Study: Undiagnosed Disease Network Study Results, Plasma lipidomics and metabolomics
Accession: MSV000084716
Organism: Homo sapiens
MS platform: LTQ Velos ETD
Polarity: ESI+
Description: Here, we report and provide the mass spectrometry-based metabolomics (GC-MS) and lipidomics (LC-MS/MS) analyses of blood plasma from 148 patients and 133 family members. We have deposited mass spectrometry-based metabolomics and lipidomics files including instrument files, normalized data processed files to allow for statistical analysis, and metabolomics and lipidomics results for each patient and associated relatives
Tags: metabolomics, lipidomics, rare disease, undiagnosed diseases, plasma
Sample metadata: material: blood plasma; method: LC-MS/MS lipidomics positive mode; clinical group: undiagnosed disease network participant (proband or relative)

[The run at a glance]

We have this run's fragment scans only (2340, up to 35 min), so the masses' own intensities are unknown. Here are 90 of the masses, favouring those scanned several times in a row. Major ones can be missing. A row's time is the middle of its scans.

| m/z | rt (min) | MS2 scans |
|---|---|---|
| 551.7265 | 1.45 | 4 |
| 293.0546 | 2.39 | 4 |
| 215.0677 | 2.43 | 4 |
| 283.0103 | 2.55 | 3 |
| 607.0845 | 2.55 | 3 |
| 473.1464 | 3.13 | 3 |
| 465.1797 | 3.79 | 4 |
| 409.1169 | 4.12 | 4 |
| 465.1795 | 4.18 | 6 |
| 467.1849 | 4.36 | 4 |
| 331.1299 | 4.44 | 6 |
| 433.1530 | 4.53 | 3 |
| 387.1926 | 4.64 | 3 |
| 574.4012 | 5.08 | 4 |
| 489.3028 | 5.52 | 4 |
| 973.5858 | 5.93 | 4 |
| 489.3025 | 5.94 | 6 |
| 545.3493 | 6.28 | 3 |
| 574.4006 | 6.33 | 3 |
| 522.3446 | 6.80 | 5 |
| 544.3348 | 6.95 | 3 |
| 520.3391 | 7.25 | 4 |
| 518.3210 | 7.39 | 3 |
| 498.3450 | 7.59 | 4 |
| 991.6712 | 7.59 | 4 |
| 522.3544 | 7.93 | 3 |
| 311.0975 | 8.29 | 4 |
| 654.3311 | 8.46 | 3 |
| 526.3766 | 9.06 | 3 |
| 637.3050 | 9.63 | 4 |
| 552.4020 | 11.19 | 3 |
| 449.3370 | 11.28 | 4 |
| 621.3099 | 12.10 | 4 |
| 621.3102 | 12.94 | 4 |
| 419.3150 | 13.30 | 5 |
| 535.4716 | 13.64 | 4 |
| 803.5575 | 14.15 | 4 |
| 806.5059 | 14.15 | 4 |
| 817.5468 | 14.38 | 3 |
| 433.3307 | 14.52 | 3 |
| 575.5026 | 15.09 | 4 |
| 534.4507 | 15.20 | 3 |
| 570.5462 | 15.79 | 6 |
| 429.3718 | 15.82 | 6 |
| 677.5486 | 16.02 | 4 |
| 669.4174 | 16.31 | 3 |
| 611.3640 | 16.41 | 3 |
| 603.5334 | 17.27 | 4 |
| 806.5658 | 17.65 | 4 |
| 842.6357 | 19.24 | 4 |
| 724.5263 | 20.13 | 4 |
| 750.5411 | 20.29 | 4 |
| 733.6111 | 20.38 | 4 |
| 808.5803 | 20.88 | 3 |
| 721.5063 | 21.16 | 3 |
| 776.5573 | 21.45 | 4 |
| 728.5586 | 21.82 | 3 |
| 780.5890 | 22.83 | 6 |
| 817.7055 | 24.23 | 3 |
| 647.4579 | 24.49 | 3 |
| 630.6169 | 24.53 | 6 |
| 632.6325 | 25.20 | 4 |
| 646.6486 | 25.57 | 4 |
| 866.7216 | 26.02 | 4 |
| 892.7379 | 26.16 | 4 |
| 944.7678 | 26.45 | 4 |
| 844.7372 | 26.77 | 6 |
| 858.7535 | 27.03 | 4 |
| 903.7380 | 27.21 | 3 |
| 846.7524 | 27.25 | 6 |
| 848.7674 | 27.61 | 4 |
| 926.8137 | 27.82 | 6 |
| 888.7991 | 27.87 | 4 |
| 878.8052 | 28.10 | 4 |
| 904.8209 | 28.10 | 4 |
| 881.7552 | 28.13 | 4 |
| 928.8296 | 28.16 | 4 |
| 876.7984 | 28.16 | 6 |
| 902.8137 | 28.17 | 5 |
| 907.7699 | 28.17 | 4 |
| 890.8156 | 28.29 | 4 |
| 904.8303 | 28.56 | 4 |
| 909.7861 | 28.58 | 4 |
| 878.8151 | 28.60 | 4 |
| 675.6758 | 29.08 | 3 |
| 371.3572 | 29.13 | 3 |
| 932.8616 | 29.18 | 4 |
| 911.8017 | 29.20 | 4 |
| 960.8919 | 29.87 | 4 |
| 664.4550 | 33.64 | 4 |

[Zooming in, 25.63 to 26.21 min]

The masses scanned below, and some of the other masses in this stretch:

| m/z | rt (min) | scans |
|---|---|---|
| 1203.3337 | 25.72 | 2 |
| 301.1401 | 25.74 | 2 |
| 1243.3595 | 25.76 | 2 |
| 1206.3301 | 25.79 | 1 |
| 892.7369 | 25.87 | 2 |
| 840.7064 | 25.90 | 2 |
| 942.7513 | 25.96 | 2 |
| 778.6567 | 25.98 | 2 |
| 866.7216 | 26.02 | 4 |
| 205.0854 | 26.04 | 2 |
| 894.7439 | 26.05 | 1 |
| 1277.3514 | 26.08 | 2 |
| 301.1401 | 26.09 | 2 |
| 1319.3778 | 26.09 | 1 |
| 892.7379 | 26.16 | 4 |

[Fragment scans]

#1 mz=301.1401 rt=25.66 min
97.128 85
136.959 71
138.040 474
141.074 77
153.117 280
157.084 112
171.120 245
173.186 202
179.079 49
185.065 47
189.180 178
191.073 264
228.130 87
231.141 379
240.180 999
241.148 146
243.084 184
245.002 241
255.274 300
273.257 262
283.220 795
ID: Ion formula probably C16H22NaO4+. A better scan would help confirm this.

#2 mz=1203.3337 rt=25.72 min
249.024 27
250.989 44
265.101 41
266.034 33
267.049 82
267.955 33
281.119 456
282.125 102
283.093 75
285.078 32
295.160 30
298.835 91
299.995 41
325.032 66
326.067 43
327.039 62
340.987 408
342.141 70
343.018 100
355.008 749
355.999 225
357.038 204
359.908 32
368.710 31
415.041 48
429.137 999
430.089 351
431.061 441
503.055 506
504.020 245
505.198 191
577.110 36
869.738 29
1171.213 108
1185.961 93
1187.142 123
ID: Reads as siloxane background ion. A better scan would help confirm this. Estimated probability 0.93.

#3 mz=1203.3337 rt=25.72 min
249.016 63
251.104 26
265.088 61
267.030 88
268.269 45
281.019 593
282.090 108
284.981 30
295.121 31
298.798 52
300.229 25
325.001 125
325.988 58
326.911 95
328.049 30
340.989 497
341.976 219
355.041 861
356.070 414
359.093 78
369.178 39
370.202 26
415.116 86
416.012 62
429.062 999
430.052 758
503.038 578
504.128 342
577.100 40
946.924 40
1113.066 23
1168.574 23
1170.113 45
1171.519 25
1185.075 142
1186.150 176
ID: Reads as siloxane background ion. A better scan would help confirm this. Estimated probability 0.93.

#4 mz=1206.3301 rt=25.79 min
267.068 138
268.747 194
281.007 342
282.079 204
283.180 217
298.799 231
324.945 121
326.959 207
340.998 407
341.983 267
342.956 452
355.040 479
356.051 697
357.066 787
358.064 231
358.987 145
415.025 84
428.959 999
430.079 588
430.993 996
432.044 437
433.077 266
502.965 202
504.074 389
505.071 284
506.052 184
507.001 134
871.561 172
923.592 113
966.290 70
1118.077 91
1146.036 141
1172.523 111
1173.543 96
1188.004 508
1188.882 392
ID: Reads as siloxane background ion. A better scan would help confirm this. Estimated probability 0.93.

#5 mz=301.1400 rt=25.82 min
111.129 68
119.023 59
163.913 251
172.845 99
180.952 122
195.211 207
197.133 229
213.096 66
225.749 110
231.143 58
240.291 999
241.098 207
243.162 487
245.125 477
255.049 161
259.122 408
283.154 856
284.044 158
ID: Ion formula probably C16H22NaO4+. A better scan would help confirm this.

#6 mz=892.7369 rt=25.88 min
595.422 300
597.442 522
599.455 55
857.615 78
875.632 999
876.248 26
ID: Ion formula probably C57H98NO6+. A better scan would help confirm this. Some main peaks are unassigned, so the spectrum may be mixed.

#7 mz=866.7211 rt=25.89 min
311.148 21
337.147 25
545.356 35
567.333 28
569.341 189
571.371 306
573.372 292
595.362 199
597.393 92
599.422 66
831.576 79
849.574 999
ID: Ion formula probably C55H96NO6+. Some main peaks are unassigned, so the spectrum may be mixed.

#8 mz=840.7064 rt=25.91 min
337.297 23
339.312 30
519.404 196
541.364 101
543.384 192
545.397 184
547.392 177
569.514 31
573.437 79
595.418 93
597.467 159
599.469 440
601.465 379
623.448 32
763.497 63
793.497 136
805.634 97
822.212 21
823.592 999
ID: Ion formula probably C53H94NO6+. A better scan would help confirm this. Some main peaks are unassigned, so the spectrum may be mixed.

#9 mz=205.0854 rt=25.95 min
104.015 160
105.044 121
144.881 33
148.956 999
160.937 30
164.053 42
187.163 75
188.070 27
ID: Ion formula probably C12H13O3+. A better scan would help confirm this. Some main peaks are unassigned, so the spectrum may be mixed.

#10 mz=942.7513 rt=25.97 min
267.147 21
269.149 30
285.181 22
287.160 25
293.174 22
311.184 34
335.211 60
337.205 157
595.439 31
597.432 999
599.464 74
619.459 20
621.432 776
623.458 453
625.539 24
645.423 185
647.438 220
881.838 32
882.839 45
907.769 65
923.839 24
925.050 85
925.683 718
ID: Ion formula probably C61H100NO6+.

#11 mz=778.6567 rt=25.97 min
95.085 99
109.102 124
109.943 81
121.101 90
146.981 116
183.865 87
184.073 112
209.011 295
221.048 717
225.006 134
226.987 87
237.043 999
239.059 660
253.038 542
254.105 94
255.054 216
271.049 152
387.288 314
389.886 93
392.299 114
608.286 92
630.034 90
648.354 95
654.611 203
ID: Low-mass fragments fit 121.101 C9H13+, 109.102 C8H13+, 95.085 C7H11+. No formula scored well. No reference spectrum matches.

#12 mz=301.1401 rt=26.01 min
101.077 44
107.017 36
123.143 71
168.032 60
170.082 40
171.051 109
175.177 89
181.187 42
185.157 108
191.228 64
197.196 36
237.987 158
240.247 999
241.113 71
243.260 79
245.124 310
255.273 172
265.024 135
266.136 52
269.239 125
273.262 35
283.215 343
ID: Ion formula probably C16H22NaO4+. A better scan would help confirm this.

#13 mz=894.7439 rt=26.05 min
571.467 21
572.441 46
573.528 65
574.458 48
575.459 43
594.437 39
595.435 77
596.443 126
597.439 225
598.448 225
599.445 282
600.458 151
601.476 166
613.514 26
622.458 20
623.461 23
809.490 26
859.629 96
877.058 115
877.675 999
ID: Ion formula probably C57H98NO6+. What was isolated is the M+2 isotope of that ion.

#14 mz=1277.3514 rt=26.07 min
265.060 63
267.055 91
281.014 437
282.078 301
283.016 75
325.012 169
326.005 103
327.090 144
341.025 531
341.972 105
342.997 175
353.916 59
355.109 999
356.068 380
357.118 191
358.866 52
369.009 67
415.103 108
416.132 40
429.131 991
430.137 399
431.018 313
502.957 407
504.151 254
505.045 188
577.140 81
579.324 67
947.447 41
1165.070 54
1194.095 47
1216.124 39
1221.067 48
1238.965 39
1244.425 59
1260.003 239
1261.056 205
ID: Reads as siloxane background ion. A better scan would help confirm this. Estimated probability 0.93.

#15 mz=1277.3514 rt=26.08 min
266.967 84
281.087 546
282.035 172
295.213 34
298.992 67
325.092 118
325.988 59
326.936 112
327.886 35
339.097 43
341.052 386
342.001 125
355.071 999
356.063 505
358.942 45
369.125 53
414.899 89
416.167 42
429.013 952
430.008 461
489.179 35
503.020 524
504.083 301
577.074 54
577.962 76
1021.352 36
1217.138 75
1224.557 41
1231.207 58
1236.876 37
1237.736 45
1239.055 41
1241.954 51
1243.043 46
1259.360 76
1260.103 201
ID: Reads as siloxane background ion. A better scan would help confirm this. Estimated probability 0.93.

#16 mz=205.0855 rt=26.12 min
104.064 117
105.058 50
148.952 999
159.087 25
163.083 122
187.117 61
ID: Ion formula probably C12H13O3+. A better scan would help confirm this. Some main peaks are unassigned, so the spectrum may be mixed.

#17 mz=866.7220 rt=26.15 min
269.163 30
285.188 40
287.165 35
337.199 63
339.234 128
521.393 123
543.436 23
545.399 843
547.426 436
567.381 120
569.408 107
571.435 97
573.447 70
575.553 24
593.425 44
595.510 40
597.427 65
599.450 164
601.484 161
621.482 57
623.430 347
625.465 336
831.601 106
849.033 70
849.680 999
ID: Ion formula probably C55H96NO6+.

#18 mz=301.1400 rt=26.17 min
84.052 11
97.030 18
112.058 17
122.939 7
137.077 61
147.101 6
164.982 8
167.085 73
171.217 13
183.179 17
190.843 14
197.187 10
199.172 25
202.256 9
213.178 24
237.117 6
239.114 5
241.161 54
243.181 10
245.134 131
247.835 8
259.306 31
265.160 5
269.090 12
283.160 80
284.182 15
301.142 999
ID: Ion formula probably C16H22NaO4+. A better scan would help confirm this.

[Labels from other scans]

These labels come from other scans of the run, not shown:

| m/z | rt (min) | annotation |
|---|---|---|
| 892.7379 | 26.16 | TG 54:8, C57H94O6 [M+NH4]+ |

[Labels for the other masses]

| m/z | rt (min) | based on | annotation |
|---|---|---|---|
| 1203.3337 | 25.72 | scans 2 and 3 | probably a siloxane background ion |
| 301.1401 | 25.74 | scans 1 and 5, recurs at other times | tentatively C16H22NaO4+ (perhaps background, or a peak's tail) |
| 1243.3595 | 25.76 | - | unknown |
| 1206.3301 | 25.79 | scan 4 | probably a siloxane background ion |
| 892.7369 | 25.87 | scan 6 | tentatively C57H98NO6+ (the spectrum may be mixed) |
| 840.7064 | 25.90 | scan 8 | tentatively C53H94NO6+ (the spectrum may be mixed) |
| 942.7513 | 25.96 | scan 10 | tentatively C61H100NO6+ |
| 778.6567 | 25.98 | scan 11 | unknown |
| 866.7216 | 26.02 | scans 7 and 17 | tentatively C55H96NO6+ (the spectrum may be mixed) |
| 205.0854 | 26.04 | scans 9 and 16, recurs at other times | tentatively C12H13O3+ (the spectrum may be mixed) (perhaps background, or a peak's tail) |
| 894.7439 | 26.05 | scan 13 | perhaps an isotope peak of C57H98NO6+ |
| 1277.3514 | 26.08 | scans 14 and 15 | probably a siloxane background ion |
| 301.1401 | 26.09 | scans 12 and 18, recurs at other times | tentatively C16H22NaO4+ (perhaps background, or a peak's tail) |
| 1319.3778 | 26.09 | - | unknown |